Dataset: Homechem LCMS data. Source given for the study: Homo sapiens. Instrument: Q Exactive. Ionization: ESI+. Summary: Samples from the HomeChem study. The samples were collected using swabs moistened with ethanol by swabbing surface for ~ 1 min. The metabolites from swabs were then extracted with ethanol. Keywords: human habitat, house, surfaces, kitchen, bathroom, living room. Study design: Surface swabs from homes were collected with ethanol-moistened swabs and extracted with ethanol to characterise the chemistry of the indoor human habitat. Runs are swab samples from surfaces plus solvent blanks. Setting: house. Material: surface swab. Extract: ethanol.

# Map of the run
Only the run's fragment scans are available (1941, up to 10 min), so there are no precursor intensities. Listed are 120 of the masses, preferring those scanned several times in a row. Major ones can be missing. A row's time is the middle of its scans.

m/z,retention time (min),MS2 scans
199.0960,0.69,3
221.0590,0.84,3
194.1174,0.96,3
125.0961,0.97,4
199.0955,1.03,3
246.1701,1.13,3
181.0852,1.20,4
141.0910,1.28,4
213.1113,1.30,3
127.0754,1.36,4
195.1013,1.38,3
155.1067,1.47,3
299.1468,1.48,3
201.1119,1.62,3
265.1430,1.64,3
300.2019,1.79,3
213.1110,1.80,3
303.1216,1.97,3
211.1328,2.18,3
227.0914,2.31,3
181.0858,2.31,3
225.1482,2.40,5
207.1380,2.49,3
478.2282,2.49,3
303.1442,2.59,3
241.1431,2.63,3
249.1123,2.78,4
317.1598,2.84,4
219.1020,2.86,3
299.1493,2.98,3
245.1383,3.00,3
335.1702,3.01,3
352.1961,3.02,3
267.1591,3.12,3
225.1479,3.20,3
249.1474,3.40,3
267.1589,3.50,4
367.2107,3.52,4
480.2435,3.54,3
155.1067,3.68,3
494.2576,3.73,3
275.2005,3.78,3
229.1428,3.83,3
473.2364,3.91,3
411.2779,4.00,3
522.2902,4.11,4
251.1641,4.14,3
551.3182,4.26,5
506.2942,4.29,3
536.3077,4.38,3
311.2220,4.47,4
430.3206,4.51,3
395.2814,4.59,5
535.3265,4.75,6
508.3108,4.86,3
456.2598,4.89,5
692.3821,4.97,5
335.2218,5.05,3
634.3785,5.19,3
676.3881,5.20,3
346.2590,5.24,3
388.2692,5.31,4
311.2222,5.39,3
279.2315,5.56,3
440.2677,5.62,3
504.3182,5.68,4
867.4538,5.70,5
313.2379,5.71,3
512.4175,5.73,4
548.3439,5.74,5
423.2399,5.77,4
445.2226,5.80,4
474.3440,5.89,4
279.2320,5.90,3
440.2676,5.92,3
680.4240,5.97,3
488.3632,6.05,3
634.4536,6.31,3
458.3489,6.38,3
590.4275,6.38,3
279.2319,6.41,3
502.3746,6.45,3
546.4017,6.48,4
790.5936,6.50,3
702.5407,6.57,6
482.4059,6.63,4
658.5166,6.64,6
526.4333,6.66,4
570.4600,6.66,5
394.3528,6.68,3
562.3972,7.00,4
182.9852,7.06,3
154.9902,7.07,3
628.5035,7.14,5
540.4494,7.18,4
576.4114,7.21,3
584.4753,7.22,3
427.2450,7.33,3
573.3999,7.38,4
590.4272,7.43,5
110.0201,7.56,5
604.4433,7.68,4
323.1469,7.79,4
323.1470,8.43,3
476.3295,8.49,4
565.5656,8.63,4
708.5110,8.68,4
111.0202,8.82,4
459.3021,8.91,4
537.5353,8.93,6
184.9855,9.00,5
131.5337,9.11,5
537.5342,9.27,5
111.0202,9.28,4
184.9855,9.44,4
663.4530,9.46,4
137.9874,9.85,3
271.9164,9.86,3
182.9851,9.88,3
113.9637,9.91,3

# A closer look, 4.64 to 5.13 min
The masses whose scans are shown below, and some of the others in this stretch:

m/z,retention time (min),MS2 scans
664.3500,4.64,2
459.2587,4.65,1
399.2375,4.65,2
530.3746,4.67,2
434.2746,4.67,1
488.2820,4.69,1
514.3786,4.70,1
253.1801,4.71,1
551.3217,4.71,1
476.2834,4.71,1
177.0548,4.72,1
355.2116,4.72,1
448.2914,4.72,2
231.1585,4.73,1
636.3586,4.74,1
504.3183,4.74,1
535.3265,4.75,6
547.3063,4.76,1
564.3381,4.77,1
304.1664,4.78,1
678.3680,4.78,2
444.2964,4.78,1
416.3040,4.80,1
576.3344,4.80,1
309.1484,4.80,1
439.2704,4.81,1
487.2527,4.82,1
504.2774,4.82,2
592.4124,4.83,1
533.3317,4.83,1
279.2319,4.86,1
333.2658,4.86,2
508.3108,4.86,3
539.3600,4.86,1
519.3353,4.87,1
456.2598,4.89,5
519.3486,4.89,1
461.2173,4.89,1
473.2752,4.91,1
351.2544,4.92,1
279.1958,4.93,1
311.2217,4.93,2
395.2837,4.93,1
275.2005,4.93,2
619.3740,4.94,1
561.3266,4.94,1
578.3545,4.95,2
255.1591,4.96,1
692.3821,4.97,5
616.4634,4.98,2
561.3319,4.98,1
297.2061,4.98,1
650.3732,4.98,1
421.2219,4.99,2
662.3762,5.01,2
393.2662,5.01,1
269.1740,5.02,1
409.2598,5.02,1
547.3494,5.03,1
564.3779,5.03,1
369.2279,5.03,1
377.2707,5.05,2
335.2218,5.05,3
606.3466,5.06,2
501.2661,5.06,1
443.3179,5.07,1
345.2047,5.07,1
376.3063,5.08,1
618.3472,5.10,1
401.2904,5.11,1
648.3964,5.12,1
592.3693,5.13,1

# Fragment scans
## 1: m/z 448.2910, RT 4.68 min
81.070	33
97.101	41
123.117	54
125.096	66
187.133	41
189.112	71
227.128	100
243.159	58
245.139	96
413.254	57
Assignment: Tentative composition C22H42NO8+.
Peak assignments:
  81.070 C6H9+
  97.101 C7H13+
  123.117 C9H15+
  187.133 C10H19O3+
  189.112 C9H17O4+
  227.128 C12H19O4+
  243.159 C13H23O4+
  245.139 C12H21O5+
  413.254 C22H37O7+

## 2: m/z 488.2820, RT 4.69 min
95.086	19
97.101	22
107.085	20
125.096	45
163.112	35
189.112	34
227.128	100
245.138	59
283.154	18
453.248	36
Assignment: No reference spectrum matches. Formula: undetermined. By mass alone: 163.112 C11H15O+, 107.085 C8H11+, 97.101 C7H13+, 95.086 C7H11+.

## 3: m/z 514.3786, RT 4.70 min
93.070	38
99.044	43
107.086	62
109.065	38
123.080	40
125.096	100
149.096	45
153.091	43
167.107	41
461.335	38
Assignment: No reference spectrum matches. Formula: undetermined. By mass alone: 167.107 C10H15O2+, 153.091 C9H13O2+, 149.096 C10H13O+, 109.065 C7H9O+, 107.086 C8H11+, 99.044 C5H7O2+, 93.070 C7H9+.

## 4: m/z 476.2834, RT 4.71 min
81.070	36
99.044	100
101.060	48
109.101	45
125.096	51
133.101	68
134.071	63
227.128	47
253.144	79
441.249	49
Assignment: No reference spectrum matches. Formula: undetermined. By mass alone: 134.071 C7H8N3+, 133.101 C10H13+, 109.101 C8H13+, 101.060 C5H9O2+, 99.044 C5H7O2+, 81.070 C6H9+.

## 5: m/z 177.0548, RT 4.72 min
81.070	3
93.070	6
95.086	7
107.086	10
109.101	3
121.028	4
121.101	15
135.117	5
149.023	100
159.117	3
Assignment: Composition C10H9O3+; not identified further. (p = 0.96).
Peak assignments:
  93.070 C7H9+
  121.028 C7H5O2+
  149.023 C8H5O3+
Possible structures for C10H10O4 [M+H-H2O]+ (probability):
  Monoethyl phthalate, CCOC(=O)c1ccccc1C(=O)O (19%)
  other (81%)

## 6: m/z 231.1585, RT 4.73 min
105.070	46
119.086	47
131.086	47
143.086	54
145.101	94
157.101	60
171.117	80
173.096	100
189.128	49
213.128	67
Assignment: Likely formula C12H22O4 ([M+H]+, ion C12H23O4+). This scan alone may not settle the call. (p = 0.87).
Peak assignments:
  105.070 C8H9+
  119.086 C9H11+
  131.086 C10H11+
  143.086 C11H11+
  145.101 C11H13+

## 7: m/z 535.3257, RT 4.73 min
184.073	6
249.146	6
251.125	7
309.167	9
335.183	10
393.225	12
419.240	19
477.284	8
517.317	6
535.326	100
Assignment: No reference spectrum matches. Formula: undetermined.

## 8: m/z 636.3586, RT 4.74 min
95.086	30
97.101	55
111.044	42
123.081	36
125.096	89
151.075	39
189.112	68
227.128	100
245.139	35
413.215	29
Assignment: Tentative composition C30H54NO13+.
Peak assignments:
  95.086 C7H11+
  97.101 C7H13+
  111.044 C6H7O2+
  151.075 C9H11O2+
  189.112 C9H17O4+
  227.128 C12H19O4+
  245.139 C12H21O5+

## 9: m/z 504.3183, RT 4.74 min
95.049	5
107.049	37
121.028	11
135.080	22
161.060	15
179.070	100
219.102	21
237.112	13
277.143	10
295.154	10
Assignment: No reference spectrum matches. Formula: undetermined. By mass alone: 107.049 C7H7O+.

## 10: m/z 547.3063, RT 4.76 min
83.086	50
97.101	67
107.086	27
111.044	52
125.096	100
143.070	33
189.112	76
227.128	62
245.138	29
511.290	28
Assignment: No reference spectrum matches. Ranked ion formulas (unconfirmed): C34H43O6+, score 0.49. By mass alone: 143.070 C7H11O3+, 111.044 C6H7O2+, 107.086 C8H11+, 97.101 C7H13+, 83.086 C6H11+.

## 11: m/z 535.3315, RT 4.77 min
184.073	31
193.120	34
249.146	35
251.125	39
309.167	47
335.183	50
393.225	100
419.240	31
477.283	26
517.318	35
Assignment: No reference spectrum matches. Formula: undetermined.

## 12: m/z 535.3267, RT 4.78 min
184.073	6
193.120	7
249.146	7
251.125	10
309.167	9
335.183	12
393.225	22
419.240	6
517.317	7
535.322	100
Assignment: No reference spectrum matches. Formula: undetermined. Neutral losses: H2O to 517.317.

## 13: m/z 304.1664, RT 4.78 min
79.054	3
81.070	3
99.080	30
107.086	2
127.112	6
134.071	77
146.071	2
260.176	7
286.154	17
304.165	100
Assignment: Composition C16H22N3O3+; not identified further. (p = 0.93).
Peak assignments:
  99.080 C6H11O+
  127.112 C8H15O+
  134.071 C7H8N3+
  260.176 C15H22N3O+
  286.154 C16H20N3O2+
  304.165 C16H22N3O3+ precursor

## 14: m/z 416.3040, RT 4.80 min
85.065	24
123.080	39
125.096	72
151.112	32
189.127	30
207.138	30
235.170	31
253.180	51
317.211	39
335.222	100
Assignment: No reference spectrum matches. Formula: undetermined. By mass alone: 151.112 C10H15O+, 85.065 C5H9O+.

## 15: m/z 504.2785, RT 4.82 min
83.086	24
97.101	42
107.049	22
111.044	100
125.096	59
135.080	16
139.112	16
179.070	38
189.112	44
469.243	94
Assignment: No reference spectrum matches. Formula: undetermined. By mass alone: 139.112 C9H15O+, 111.044 C6H7O2+, 107.049 C7H7O+, 97.101 C7H13+, 83.086 C6H11+.

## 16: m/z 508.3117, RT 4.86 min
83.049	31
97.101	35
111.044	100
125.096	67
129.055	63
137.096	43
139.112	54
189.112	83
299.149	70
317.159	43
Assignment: Likely formula C24H42O10 ([M+NH4]+, ion C24H46NO10+). This scan alone may not settle the call. (p = 0.80).
Peak assignments:
  83.049 C5H7O+
  97.101 C7H13+
  111.044 C6H7O2+
  129.055 C6H9O3+
  137.096 C9H13O+
  139.112 C9H15O+
  189.112 C9H17O4+
  317.159 C15H25O7+

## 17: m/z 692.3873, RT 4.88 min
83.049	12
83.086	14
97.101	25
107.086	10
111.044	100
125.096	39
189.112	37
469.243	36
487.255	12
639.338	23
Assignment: Tentative composition C33H58NO14+. (p = 0.63).
Peak assignments:
  83.049 C5H7O+
  83.086 C6H11+
  97.101 C7H13+
  107.086 C8H11+
  111.044 C6H7O2+
  189.112 C9H17O4+
  469.243 C24H37O9+
  487.255 C24H39O10+
  639.338 C33H51O12+

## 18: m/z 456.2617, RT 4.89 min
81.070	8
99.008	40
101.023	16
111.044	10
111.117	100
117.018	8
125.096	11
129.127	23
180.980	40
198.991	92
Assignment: Tentative composition C20H42NO8S+. (p = 0.79).
Peak assignments:
  81.070 C6H9+
  99.008 C4H3O3+
  101.023 C4H5O3+
  111.044 C6H7O2+
  111.117 C8H15+
  117.018 C4H5O4+
  129.127 C8H17O+
  180.980 C4H5O6S+
  198.991 C4H7O7S+

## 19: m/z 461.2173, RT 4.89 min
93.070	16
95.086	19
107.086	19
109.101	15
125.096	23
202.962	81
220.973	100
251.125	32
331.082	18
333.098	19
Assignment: Tentative composition C20H38NaO8S+. Another ion of the same compound would help confirm this. (p = 0.77).
Peak assignments:
  93.070 C7H9+
  95.086 C7H11+
  107.086 C8H11+
  109.101 C8H13+
  202.962 C4H4NaO6S+
  220.973 C4H6NaO7S+
  251.125 C12H20NaO4+
  331.082 C12H20NaO7S+
  333.098 C12H22NaO7S+

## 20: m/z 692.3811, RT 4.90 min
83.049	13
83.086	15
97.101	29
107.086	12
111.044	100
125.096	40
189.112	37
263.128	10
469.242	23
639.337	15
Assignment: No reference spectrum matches. Formula: undetermined. By mass alone: 111.044 C6H7O2+, 107.086 C8H11+, 97.101 C7H13+, 83.086 C6H11+, 83.049 C5H7O+.

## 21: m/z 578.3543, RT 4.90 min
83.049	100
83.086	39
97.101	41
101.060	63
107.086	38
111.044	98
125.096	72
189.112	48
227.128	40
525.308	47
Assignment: Likely formula C28H48O11 ([M+NH4]+, ion C28H52NO11+). (p = 0.95).
Peak assignments:
  83.049 C5H7O+
  83.086 C6H11+
  97.101 C7H13+
  101.060 C5H9O2+
  107.086 C8H11+
  111.044 C6H7O2+
  189.112 C9H17O4+
  227.128 C12H19O4+

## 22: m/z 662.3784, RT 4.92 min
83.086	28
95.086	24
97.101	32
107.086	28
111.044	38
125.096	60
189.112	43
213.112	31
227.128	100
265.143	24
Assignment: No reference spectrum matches. Formula: undetermined. By mass alone: 111.044 C6H7O2+, 107.086 C8H11+, 97.101 C7H13+, 95.086 C7H11+, 83.086 C6H11+.

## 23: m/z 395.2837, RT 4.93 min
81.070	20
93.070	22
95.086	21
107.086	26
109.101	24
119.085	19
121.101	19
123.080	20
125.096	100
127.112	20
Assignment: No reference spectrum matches. Ranked ion formulas (unconfirmed): C20H43O5S+, score 0.14. By mass alone: 127.112 C8H15O+, 119.085 C9H11+, 109.101 C8H13+, 107.086 C8H11+, 95.086 C7H11+, 93.070 C7H9+, 81.070 C6H9+.

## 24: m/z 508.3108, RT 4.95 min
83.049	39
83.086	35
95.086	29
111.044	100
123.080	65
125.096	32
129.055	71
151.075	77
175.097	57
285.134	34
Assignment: Likely formula C24H42O10 ([M+NH4]+, ion C24H46NO10+). This scan alone may not settle the call. (p = 0.80).
Peak assignments:
  83.049 C5H7O+
  83.086 C6H11+
  95.086 C7H11+
  111.044 C6H7O2+
  129.055 C6H9O3+
  151.075 C9H11O2+
  175.097 C8H15O4+

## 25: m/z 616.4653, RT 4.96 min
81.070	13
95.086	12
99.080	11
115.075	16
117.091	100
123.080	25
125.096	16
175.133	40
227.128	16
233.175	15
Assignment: Tentatively PPG (10), CC(O)COC(C)COC(C)COC(C)COC(C)COC(C)COC(C)COC(C)COC(C)COC(C)CO (C30H62O11, [M+NH4]+). (p = 0.68).
Peak assignments:
  81.070 C6H9+
  95.086 C7H11+
  99.080 C6H11O+
  115.075 C6H11O2+
  117.091 C6H13O2+
  175.133 C9H19O3+
  227.128 C12H19O4+
  233.175 C12H25O4+
Possible structures for C30H62O11 [M+NH4]+ (probability):
  PPG (10), CC(O)COC(C)COC(C)COC(C)COC(C)COC(C)COC(C)COC(C)COC(C)COC(C)CO (68%)
  CC(O)COC(C)COC(C)COC(C)COC(C)COCC(C)OCC(C)OCC(C)OCC(C)OCC(C)O (7%)
  other (25%)

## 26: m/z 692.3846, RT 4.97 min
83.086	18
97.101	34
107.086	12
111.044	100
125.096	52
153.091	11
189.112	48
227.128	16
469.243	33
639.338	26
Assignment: Tentative composition C33H58NO14+. (p = 0.63).
Peak assignments:
  83.086 C6H11+
  97.101 C7H13+
  107.086 C8H11+
  111.044 C6H7O2+
  153.091 C9H13O2+
  189.112 C9H17O4+
  227.128 C12H19O4+
  469.243 C24H37O9+
  639.338 C33H51O12+

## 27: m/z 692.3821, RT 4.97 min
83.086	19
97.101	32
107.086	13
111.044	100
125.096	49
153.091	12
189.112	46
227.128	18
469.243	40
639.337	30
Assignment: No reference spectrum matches. Formula: undetermined. By mass alone: 111.044 C6H7O2+, 107.086 C8H11+, 97.101 C7H13+, 83.086 C6H11+.

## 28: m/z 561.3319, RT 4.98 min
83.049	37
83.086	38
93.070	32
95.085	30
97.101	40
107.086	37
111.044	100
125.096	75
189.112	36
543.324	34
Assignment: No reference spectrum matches. Formula: undetermined. By mass alone: 111.044 C6H7O2+, 107.086 C8H11+, 97.101 C7H13+, 95.085 C7H11+, 93.070 C7H9+, 83.086 C6H11+, 83.049 C5H7O+.

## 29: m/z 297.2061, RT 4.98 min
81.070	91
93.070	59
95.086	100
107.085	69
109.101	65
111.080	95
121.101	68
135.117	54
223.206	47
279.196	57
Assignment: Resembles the [M+H-H2O]+ spectrum of Brassylic acid (O=C(O)CCCCCCCCCCCC(=O)O, m/z 227.1642); the precursor differs by +C4H6O. Ion formula C17H29O4+. The scaffold is a hypothesis.
Peak assignments:
  81.070 C6H9+
  93.070 C7H9+
  95.086 C7H11+
  107.085 C8H11+
  109.101 C8H13+
  111.080 C7H11O+
  135.117 C10H15+
  279.196 C17H27O3+

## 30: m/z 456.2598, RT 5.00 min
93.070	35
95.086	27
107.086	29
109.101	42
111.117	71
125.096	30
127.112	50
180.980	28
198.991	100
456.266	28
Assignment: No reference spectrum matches. Formula: undetermined. By mass alone: 127.112 C8H15O+, 111.117 C8H15+, 109.101 C8H13+, 107.086 C8H11+, 95.086 C7H11+, 93.070 C7H9+.

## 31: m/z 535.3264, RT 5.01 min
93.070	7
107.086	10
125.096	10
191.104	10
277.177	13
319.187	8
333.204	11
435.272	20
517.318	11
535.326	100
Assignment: Tentative composition C30H47O8+. This scan alone may not settle the call. (p = 0.88).
Peak assignments:
  93.070 C7H9+
  107.086 C8H11+
  535.326 C30H47O8+ precursor
Possible structures for C30H46O8 [M+H]+ (probability):
  Cucurbitacin H, CC1(C)C(=O)C(O)CC2C1=CCC1C2(C)C(=O)CC2(C)C(C(C)(O)C(=O)CC(O)C(C)(C)O)C(O)CC12C (11%)
  CC(C)(O)C(O)CC(=O)C(C)(O)C1C(O)CC2(C)C3CC=C4C(CC(=O)C(O)C4(C)C)C3(C)C(=O)CC12C (9%)
  C=C1CC(O)C(CCC2CCC3(OC2)OC2(O)CCC3(C)OC2(C)C)C(C)(C)C1CC=C1C(=O)COC1O (3%)
  other (77%)

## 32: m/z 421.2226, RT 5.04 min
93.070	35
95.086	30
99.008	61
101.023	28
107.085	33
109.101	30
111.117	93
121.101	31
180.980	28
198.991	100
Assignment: Composition C18H38NaO7S+; not identified further. Another ion of the same compound would help confirm this. (p = 0.94).
Peak assignments:
  93.070 C7H9+
  95.086 C7H11+
  99.008 C4H3O3+
  101.023 C4H5O3+
  107.085 C8H11+
  109.101 C8H13+
  111.117 C8H15+

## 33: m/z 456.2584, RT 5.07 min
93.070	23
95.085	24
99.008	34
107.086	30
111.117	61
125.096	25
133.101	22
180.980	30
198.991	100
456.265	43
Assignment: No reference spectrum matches. Formula: undetermined. By mass alone: 133.101 C10H13+, 111.117 C8H15+, 107.086 C8H11+, 99.008 C4H3O3+, 95.085 C7H11+, 93.070 C7H9+.

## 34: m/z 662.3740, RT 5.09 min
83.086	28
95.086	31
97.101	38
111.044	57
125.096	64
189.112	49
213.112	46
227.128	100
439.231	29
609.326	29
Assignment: Tentative composition C32H56NO13+. This scan alone may not settle the call. (p = 0.77).
Peak assignments:
  83.086 C6H11+
  95.086 C7H11+
  97.101 C7H13+
  111.044 C6H7O2+
  189.112 C9H17O4+
  213.112 C11H17O4+
  227.128 C12H19O4+
  439.231 C23H35O8+
  609.326 C32H49O11+

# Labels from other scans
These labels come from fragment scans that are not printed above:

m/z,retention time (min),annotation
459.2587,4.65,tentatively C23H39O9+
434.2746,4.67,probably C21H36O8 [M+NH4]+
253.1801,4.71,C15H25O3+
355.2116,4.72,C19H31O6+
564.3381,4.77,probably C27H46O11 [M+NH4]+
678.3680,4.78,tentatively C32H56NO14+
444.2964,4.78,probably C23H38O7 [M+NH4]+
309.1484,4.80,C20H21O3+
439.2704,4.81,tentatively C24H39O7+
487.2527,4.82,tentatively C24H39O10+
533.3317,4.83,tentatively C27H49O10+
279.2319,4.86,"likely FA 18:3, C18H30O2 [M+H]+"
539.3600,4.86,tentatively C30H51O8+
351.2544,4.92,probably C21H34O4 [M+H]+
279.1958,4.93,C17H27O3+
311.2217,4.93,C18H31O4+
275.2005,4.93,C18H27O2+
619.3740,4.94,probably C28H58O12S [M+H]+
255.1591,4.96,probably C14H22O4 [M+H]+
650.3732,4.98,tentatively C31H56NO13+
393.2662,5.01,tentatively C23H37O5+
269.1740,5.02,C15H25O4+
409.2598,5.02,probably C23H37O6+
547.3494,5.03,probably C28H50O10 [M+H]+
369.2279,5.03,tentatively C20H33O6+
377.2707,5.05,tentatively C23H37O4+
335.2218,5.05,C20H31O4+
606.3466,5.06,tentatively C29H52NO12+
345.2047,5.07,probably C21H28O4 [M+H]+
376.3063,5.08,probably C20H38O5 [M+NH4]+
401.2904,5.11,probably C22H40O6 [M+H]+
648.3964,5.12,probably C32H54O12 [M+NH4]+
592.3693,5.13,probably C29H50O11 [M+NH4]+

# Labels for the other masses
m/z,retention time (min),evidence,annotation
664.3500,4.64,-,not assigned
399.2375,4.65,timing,probably [M+H-H2O]+ of the molecule that gives 434.2746 (C21H36O8)
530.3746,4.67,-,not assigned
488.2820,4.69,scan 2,not assigned
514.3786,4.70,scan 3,not assigned
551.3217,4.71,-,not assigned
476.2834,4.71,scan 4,not assigned
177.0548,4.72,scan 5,C10H9O3+
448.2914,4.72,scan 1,tentatively C22H42NO8+
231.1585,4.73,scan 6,probably C12H22O4 [M+H]+
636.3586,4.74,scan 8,tentatively C30H54NO13+
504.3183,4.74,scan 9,not assigned
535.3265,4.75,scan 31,tentatively C30H47O8+
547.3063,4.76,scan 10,not assigned
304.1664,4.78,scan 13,C16H22N3O3+
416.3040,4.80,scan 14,not assigned
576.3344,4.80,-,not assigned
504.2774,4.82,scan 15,not assigned
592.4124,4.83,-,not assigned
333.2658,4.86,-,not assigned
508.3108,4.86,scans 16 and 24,probably C24H42O10 [M+NH4]+
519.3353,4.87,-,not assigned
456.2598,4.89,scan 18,tentatively C20H42NO8S+
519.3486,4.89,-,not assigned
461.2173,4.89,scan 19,tentatively C20H38NaO8S+
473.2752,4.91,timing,probably [M+H-H2O]+ of the molecule that gives 508.3108 (C24H42O10)
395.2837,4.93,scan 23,not assigned
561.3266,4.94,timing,probably [M+H]+ of the molecule that gives 578.3545 (C28H48O11)
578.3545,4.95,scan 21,probably C28H48O11 [M+NH4]+
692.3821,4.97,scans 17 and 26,tentatively C33H58NO14+
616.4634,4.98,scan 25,"tentatively PPG (10), C30H62O11 [M+NH4]+, usually a lab contaminant"
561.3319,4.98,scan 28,not assigned
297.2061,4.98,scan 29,C17H29O4+
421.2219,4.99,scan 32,probably C18H38NaO7S+
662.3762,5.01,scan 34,tentatively C32H56NO13+
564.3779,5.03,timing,probably [M+NH4]+ of the molecule that gives 547.3494 (C28H50O10)
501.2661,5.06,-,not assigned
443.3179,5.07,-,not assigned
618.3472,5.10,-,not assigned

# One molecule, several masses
- At 4.67 min, 2 masses probably come from one molecule, C21H36O8: 434.2746 [M+NH4]+ and 399.2375 [M+H-H2O]+.
- At 4.86 min, 2 masses probably come from one molecule, C24H42O10: 508.3108 [M+NH4]+ and 473.2752 [M+H-H2O]+.
- At 4.95 min, 2 masses probably come from one molecule, C28H48O11: 578.3545 [M+NH4]+ and 561.3266 [M+H]+.
- At 5.03 min, 2 masses probably come from one molecule, C28H50O10: 547.3494 [M+H]+ and 564.3779 [M+NH4]+.